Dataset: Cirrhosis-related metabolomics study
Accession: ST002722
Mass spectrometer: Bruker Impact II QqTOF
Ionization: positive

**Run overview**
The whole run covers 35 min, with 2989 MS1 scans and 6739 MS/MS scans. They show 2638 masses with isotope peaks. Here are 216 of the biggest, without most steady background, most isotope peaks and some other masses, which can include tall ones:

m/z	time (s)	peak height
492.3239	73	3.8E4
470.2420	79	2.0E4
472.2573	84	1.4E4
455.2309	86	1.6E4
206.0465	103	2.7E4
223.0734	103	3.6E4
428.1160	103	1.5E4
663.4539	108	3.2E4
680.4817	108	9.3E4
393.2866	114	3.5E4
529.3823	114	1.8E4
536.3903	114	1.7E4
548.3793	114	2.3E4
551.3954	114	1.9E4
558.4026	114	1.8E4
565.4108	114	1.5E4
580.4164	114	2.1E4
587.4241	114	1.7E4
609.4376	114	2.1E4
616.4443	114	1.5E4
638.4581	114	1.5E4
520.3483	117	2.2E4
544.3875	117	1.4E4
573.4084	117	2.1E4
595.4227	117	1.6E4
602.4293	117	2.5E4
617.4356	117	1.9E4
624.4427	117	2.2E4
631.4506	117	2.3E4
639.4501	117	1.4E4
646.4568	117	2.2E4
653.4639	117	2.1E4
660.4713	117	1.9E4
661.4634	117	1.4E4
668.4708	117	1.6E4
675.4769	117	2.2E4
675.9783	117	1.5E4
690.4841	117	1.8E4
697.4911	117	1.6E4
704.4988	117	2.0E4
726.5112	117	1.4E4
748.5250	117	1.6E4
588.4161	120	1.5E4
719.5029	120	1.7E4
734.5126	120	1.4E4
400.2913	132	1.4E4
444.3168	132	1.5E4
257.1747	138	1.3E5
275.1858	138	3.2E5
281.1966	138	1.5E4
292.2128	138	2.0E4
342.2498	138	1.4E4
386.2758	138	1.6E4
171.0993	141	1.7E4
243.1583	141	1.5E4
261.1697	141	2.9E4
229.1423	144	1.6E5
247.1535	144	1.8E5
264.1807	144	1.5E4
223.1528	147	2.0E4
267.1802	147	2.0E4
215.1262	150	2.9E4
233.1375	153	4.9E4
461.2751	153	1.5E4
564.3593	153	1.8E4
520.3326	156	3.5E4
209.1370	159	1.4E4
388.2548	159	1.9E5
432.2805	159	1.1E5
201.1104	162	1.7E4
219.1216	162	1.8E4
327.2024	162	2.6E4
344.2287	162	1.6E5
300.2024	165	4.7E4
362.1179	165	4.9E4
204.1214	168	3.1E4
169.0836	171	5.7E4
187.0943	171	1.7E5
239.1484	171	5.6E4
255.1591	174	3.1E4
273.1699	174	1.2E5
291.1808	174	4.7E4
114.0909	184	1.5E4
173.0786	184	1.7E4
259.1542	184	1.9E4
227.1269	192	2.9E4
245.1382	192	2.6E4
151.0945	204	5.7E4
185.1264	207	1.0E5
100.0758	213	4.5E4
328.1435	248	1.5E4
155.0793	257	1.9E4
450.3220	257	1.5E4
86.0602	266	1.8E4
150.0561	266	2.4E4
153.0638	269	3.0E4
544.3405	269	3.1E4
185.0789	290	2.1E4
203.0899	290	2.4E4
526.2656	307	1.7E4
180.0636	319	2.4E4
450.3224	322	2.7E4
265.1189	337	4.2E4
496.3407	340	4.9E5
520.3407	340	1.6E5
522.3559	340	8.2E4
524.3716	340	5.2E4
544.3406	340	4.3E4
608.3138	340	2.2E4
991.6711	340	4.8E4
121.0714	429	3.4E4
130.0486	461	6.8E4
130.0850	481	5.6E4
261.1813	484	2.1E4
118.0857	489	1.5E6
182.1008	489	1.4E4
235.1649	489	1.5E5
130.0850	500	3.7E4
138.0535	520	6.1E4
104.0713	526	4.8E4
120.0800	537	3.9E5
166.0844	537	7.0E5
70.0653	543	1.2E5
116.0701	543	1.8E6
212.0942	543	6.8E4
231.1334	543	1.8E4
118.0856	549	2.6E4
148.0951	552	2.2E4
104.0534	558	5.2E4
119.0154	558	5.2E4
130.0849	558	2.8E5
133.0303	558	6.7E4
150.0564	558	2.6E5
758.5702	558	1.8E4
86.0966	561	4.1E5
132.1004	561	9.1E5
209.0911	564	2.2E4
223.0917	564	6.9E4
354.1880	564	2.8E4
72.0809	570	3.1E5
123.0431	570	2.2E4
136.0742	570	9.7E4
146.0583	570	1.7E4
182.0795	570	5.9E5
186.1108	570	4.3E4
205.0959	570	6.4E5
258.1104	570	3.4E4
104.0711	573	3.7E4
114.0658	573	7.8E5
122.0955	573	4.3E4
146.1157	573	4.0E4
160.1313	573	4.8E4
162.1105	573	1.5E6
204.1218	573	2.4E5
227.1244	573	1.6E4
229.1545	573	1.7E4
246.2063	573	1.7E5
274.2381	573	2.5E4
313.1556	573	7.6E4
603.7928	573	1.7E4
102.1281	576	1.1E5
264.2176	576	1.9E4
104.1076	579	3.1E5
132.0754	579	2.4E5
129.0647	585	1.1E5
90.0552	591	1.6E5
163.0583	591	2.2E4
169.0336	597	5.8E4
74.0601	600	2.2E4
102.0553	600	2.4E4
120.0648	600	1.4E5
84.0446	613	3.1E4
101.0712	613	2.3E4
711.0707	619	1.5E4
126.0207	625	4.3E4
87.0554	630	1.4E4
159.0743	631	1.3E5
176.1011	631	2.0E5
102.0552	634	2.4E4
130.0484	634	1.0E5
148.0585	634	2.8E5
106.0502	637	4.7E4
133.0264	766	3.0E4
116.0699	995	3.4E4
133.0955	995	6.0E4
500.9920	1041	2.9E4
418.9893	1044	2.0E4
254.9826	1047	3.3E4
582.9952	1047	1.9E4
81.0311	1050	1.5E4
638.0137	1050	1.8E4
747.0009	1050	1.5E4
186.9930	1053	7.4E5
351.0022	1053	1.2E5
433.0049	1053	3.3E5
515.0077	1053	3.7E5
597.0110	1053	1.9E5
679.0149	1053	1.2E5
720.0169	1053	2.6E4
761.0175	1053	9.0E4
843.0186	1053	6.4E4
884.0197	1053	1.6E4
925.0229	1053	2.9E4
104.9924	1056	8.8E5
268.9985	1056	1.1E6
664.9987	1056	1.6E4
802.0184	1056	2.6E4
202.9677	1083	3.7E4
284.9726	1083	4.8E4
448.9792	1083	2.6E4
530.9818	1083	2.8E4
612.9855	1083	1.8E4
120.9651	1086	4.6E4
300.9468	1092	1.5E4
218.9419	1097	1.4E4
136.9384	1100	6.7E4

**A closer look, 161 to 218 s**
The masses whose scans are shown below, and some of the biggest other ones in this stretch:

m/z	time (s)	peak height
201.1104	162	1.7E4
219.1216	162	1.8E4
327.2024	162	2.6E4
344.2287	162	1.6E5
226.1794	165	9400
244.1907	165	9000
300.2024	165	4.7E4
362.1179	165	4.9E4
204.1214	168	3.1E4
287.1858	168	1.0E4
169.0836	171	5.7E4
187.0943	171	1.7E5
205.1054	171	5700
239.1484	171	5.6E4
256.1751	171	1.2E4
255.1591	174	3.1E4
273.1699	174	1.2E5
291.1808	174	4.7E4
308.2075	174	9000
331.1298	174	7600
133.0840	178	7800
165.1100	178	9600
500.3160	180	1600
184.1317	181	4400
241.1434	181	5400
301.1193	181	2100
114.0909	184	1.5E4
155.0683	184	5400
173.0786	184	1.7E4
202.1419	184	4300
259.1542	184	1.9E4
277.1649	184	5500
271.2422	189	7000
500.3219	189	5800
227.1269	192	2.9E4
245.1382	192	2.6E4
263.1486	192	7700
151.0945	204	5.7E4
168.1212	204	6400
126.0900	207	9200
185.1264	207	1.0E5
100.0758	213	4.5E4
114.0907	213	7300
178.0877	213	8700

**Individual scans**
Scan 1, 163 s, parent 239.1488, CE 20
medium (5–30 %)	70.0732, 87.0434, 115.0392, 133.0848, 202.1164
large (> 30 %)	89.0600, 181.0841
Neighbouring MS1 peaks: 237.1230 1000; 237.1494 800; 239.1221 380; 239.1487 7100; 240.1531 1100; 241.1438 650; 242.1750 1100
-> [M+H]+ of C10H22O6, probably pentaethylene glycol, OCCOCCOCCOCCOCCO. (p = 0.80). Class: Organooxygen compounds.
Peak formulas, by exact mass: 133.0848 C6H13O3+ (piece *CCOCCOCCO); 115.0392 C5H7O3+; 89.0600 C4H9O2+ (piece *CCOCCO); 87.0434 C4H7O2+
Structure candidates for C10H22O6 [M+H]+, most likely first: pentaethylene glycol, OCCOCCOCCOCCOCCO, p=0.80; other, p=0.20

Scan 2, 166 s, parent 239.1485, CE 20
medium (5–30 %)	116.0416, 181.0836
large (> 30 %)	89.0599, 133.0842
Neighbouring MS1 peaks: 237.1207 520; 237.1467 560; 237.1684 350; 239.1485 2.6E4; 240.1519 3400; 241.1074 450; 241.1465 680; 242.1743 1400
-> Tentatively pentaethylene glycol, OCCOCCOCCOCCOCCO (C10H22O6, [M+H]+). (p = 0.65).
Peak formulas, by exact mass: 133.0842 C6H13O3+; 89.0599 C4H9O2+
Structure candidates for C10H22O6 [M+H]+, most likely first: pentaethylene glycol, OCCOCCOCCOCCOCCO, p=0.65; other, p=0.35

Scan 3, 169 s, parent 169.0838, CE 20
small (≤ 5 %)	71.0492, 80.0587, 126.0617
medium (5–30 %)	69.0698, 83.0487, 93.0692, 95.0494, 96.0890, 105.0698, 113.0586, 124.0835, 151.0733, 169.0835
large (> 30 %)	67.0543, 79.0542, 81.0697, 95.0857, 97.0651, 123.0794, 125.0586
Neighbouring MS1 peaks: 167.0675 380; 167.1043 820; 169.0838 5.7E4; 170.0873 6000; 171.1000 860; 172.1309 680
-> The ion is C9H13O3+. (p = 1.00).
Peak formulas, by exact mass: 151.0733 C9H11O2+ (loss of H2O); 125.0586 C7H9O2+ (loss of C2H4O); 123.0794 C8H11O+ (loss of CH2O2); 113.0586 C6H9O2+ (loss of C3H4O); 105.0698 C8H9+ (loss of CH2O2 + H2O); 97.0651 C6H9O+ (loss of C3H4O2); 95.0857 C7H11+ (loss of C2H2O3); 95.0494 C6H7O+ (loss of C3H6O2); 93.0692 C7H9+ (loss of C2H4O3); 83.0487 C5H7O+ (loss of C4H6O2); 81.0697 C6H9+ (loss of C3H4O3); 79.0542 C6H7+ (loss of C3H6O3); 71.0492 C4H7O+ (loss of C5H6O2); 69.0698 C5H9+; 67.0543 C5H7+

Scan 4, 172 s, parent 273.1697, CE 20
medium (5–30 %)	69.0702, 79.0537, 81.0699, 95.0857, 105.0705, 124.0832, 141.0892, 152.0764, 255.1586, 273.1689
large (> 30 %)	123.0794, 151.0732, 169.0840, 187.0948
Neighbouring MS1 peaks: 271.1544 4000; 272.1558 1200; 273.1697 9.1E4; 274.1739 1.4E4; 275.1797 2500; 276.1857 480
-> The ion is C14H25O5+. (p = 0.99).
Peak formulas, by exact mass: 273.1689 C14H25O5+ (precursor); 255.1586 C14H23O4+ (loss of H2O); 187.0948 C9H15O4+ (loss of C5H10O); 169.0840 C9H13O3+; 141.0892 C8H13O2+; 123.0794 C8H11O+; 105.0705 C8H9+; 95.0857 C7H11+; 81.0699 C6H9+; 79.0537 C6H7+; 69.0702 C5H9+

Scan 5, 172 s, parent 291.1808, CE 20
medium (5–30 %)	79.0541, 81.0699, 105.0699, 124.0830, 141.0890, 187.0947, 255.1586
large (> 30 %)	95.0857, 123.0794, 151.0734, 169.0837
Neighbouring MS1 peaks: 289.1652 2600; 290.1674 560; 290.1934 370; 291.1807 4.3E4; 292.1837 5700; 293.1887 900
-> C14H27O6+; most likely C14H26O6 as [M+H]+. No structure assigned. (p = 0.99).
Peak formulas, by exact mass: 255.1586 C14H23O4+ (loss of 2 H2O); 187.0947 C9H15O4+; 151.0734 C9H11O2+; 141.0890 C8H13O2+; 123.0794 C8H11O+; 105.0699 C8H9+; 95.0857 C7H11+; 81.0699 C6H9+; 79.0541 C6H7+

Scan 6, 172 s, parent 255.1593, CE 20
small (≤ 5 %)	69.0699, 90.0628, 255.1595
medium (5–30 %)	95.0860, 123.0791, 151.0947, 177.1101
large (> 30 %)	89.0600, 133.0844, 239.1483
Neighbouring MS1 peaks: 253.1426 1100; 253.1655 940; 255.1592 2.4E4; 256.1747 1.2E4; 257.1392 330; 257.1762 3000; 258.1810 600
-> Elutes with scan 5, which has this ion among its fragments, so it may be a piece broken off in the ion source. Without that clue: The ion is C14H23O4+. Another ion of the same compound would help confirm this. (p = 0.97).
Peak formulas, by exact mass: 255.1595 C14H23O4+ (precursor); 151.0947 C6H15O4+; 123.0791 C8H11O+; 95.0860 C7H11+; 69.0699 C5H9+

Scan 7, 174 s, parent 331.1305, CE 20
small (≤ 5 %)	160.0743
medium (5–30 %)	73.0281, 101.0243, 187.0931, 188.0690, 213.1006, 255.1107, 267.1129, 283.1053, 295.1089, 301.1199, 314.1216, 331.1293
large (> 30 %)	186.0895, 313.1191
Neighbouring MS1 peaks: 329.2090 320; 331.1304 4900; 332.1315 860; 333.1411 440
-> Tentative composition C17H19N2O5+. (p = 0.69).
Peak formulas, by exact mass: 331.1293 C17H19N2O5+ (precursor); 313.1191 C17H17N2O4+ (loss of H2O); 301.1199 C16H17N2O4+ (loss of CH2O); 295.1089 C17H15N2O3+ (loss of 2 H2O); 283.1053 C16H15N2O3+ (loss of CH4O2); 267.1129 C16H15N2O2+ (loss of CH2O2 + H2O); 255.1107 C15H15N2O2+ (loss of C2H4O3); 213.1006 C13H13N2O+; 188.0690 C11H10NO2+; 186.0895 C12H12NO+; 160.0743 C10H10NO+; 101.0243 C4H5O3+; 73.0281 C3H5O2+

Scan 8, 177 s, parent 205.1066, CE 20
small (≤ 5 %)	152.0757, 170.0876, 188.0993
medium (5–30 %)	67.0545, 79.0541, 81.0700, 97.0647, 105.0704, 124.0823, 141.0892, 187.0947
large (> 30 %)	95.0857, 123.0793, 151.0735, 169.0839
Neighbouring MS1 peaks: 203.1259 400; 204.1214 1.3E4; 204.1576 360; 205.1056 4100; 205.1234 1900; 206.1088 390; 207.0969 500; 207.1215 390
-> C9H17O5+; most likely C9H16O5 as [M+H]+. No structure assigned. (p = 0.96).
Peak formulas, by exact mass: 187.0947 C9H15O4+ (loss of H2O); 169.0839 C9H13O3+ (loss of 2 H2O); 151.0735 C9H11O2+ (loss of 3 H2O); 141.0892 C8H13O2+ (loss of CH2O2 + H2O); 123.0793 C8H11O+; 105.0704 C8H9+; 97.0647 C6H9O+; 95.0857 C7H11+; 81.0700 C6H9+; 79.0541 C6H7+; 67.0545 C5H7+

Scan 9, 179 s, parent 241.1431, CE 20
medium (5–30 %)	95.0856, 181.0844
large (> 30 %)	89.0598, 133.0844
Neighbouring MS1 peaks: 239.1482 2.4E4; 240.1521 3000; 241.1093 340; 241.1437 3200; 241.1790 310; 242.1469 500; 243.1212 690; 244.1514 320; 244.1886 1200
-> Tentative composition C13H21O4+. A better scan would help confirm this. (p = 0.81).
Peak formulas, by exact mass: 181.0844 C10H13O3+ (loss of C3H8O); 133.0844 C6H13O3+; 95.0856 C7H11+; 89.0598 C4H9O2+

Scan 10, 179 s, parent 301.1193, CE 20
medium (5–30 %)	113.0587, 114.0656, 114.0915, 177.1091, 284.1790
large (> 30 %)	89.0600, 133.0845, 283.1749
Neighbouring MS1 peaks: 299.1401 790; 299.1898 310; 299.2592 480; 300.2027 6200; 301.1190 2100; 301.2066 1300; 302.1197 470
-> Tentative composition C16H17N2O4+. A better scan would help confirm this.

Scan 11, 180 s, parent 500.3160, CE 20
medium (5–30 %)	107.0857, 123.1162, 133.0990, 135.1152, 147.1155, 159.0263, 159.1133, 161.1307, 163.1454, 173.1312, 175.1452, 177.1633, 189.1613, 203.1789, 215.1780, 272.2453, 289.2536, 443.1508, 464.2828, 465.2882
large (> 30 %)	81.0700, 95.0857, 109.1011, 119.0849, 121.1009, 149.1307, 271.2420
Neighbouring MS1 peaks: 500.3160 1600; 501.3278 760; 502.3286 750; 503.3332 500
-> Tentative composition C26H46NO8+. (p = 0.70).
Peak formulas, by exact mass: 465.2882 C26H41O7+ (loss of H2O + NH3); 289.2536 C20H33O+; 271.2420 C20H31+; 215.1780 C16H23+; 203.1789 C15H23+; 189.1613 C14H21+; 177.1633 C13H21+; 173.1312 C13H17+; 161.1307 C12H17+; 149.1307 C11H17+; 147.1155 C11H15+; 135.1152 C10H15+; 123.1162 C9H15+; 121.1009 C9H13+; 119.0849 C9H11+; 109.1011 C8H13+; 107.0857 C8H11+; 95.0857 C7H11+; 81.0700 C6H9+

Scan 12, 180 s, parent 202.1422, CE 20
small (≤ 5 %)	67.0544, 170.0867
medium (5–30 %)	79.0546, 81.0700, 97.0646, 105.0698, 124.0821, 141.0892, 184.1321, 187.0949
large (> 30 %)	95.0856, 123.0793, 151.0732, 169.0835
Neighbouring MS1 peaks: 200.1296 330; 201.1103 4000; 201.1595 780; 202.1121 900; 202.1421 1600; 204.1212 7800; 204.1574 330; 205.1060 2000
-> The ion is C10H20NO3+. (p = 0.99).
Peak formulas, by exact mass: 184.1321 C10H18NO2+ (loss of H2O); 141.0892 C8H13O2+ (loss of C2H7NO); 123.0793 C8H11O+; 105.0698 C8H9+; 97.0646 C6H9O+; 95.0856 C7H11+; 81.0700 C6H9+; 79.0546 C6H7+; 67.0544 C5H7+

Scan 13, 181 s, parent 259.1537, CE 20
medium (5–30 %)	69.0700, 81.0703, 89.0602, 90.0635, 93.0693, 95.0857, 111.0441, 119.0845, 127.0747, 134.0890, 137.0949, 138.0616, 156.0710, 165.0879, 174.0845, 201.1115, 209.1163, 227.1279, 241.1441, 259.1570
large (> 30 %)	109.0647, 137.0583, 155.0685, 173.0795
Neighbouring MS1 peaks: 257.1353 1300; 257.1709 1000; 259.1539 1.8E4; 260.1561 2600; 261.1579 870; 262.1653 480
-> The ion is C13H23O5+. (p = 0.99).
Peak formulas, by exact mass: 241.1441 C13H21O4+ (loss of H2O); 227.1279 C12H19O4+ (loss of CH4O); 209.1163 C12H17O3+; 201.1115 C10H17O4+ (loss of C3H6O); 173.0795 C8H13O4+ (loss of C5H10O); 155.0685 C8H11O3+; 137.0949 C9H13O+; 137.0583 C8H9O2+; 127.0747 C7H11O2+; 119.0845 C9H11+; 111.0441 C6H7O2+; 109.0647 C7H9O+; 95.0857 C7H11+; 93.0693 C7H9+; 89.0602 C4H9O2+; 81.0703 C6H9+; 69.0700 C5H9+

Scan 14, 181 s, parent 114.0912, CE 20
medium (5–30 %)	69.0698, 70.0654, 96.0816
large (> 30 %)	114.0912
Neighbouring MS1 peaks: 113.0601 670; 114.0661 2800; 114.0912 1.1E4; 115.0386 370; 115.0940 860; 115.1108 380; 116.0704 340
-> C6H12NO+; most likely C6H11NO as [M+H]+. No structure assigned. (p = 0.72).
Peak formulas, by exact mass: 114.0912 C6H12NO+ (precursor); 96.0816 C6H10N+ (loss of H2O); 70.0654 C4H8N+ (loss of C2H4O); 69.0698 C5H9+ (loss of CH3NO)
Structure candidates for C6H11NO [M+H]+, most likely first: 2,4,5-trimethyl-2,5-dihydro-1,3-oxazole, CC1=NC(C)OC1C, p=0.31; Caprolactam, OC1=NCCCCC1, p=0.06; 5-methyl-1-oxa-5-azaspiro[3.3]heptane, CN1CCC12CCO2, p=0.06; other, p=0.57

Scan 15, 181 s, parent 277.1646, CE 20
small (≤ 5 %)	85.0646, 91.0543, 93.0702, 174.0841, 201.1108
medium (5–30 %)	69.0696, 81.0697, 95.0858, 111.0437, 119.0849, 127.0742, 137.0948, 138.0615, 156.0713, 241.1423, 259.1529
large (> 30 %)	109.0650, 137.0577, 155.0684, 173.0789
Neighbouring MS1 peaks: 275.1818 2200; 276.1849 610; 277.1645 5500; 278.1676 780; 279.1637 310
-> The ion is C13H25O6+. Another ion of the same compound would help confirm this. (p = 0.97).
Peak formulas, by exact mass: 259.1529 C13H23O5+ (loss of H2O); 241.1423 C13H21O4+ (loss of 2 H2O); 201.1108 C10H17O4+ (loss of C3H8O2); 173.0789 C8H13O4+; 137.0948 C9H13O+; 137.0577 C8H9O2+; 127.0742 C7H11O2+; 119.0849 C9H11+; 111.0437 C6H7O2+; 109.0650 C7H9O+; 95.0858 C7H11+; 93.0702 C7H9+; 91.0543 C7H7+; 85.0646 C5H9O+; 81.0697 C6H9+; 69.0696 C5H9+

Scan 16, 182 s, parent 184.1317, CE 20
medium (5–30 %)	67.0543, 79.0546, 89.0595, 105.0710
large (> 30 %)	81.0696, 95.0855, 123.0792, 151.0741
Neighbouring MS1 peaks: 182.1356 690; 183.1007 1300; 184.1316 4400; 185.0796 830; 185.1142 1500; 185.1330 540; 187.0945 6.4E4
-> The ion is C10H18NO2+. (p = 1.00).
Peak formulas, by exact mass: 123.0792 C8H11O+ (loss of C2H7NO); 105.0710 C8H9+; 95.0855 C7H11+ (loss of C3H7NO2); 81.0696 C6H9+; 79.0546 C6H7+; 67.0543 C5H7+

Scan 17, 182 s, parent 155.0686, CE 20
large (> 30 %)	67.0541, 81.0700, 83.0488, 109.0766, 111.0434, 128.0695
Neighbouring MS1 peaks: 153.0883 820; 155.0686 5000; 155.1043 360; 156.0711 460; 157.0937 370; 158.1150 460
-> Elutes with scan 13, whose fragments include this mass, so it may be a piece broken off in the ion source. Without that clue: Tentative composition C8H11O3+. A better scan would help confirm this. (p = 0.86).
Peak formulas, by exact mass: 111.0434 C6H7O2+ (loss of C2H4O); 83.0488 C5H7O+ (loss of C3H4O2); 81.0700 C6H9+ (loss of C2H2O3); 67.0541 C5H7+ (loss of C3H4O3)

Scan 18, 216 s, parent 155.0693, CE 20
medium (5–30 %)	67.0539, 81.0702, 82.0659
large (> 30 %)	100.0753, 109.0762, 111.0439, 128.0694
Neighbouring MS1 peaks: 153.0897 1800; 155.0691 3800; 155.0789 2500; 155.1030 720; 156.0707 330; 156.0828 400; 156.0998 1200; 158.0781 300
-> This mass peaks at the same time as that of scan 13, whose fragments include this mass, so it may be a piece formed before the scan. Without that clue: Tentative composition C8H11O3+. Possibly formed in the source. Some main peaks are unassigned, so the spectrum may be mixed.

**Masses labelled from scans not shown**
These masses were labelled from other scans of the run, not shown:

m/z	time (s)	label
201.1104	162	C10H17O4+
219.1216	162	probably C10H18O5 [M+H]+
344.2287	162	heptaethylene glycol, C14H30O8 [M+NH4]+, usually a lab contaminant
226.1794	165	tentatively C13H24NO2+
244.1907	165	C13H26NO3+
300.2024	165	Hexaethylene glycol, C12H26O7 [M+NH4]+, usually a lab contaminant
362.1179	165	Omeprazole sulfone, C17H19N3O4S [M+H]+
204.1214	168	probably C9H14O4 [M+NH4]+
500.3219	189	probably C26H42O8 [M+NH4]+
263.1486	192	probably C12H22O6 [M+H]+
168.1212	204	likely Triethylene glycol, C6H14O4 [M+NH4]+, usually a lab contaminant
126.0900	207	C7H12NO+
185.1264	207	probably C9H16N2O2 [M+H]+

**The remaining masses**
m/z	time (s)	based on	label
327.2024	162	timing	probably [M+H]+ of the molecule that gives 344.2287 (heptaethylene glycol), usually a lab contaminant
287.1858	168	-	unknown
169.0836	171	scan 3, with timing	probably [M+H-2H2O]+ of the molecule that gives 205.1054 (C9H16O5)
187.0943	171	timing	probably [M+H-H2O]+ of the molecule that gives 205.1054 (C9H16O5)
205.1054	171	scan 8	probably C9H16O5 [M+H]+
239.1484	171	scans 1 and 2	likely pentaethylene glycol, C10H22O6 [M+H]+, usually a lab contaminant
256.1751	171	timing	probably [M+NH4]+ of the molecule that gives 239.1484 (likely pentaethylene glycol), usually a lab contaminant
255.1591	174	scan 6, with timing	C14H23O4+, probably an in-source fragment of the molecule that gives 291.1808 (C14H26O6)
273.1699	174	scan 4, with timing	probably [M+H-H2O]+ of the molecule that gives 291.1808 (C14H26O6)
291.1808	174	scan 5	probably C14H26O6 [M+H]+
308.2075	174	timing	probably [M+NH4]+ of the molecule that gives 291.1808 (C14H26O6)
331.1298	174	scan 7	tentatively C17H19N2O5+
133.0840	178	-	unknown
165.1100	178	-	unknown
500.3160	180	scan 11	tentatively C26H46NO8+
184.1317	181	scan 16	C10H18NO2+
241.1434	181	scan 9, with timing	C13H21O4+, probably an in-source fragment of the molecule that gives 277.1649 (C13H25O6+)
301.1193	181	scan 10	tentatively C16H17N2O4+
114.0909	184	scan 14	probably C6H11NO [M+H]+
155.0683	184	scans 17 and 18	tentatively C8H11O3+
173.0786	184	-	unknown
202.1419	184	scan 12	C10H20NO3+
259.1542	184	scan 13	C13H23O5+
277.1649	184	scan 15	probably C13H25O6+
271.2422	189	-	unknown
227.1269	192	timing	probably [M+H-2H2O]+ of the molecule that gives 263.1486 (C12H22O6)
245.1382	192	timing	probably [M+H-H2O]+ of the molecule that gives 263.1486 (C12H22O6)
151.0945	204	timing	probably [M+H]+ of the molecule that gives 168.1212 (likely Triethylene glycol), usually a lab contaminant
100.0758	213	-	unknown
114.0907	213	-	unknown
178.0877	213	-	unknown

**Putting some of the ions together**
- At 162 s, 2 masses probably come from one molecule, heptaethylene glycol (C14H30O8), usually a lab contaminant: 344.2287 [M+NH4]+ and 327.2024 [M+H]+.
- At 171 s, 2 masses probably come from one molecule, likely pentaethylene glycol (C10H22O6), usually a lab contaminant: 239.1484 [M+H]+ and 256.1751 [M+NH4]+.
- At 171 s, 3 masses probably come from one molecule, C9H16O5: 205.1054 [M+H]+, 187.0943 [M+H-H2O]+ and 169.0836 [M+H-2H2O]+.
- At 174 s, 4 masses probably come from one molecule, C14H26O6: 291.1808 [M+H]+, 308.2075 [M+NH4]+, 273.1699 [M+H-H2O]+ and 255.1591 fragment.
- At 192 s, 3 masses probably come from one molecule, C12H22O6: 263.1486 [M+H]+, 245.1382 [M+H-H2O]+ and 227.1269 [M+H-2H2O]+.
- At 204 s, 2 masses probably come from one molecule, likely Triethylene glycol (C6H14O4), usually a lab contaminant: 168.1212 [M+NH4]+ and 151.0945 [M+H]+.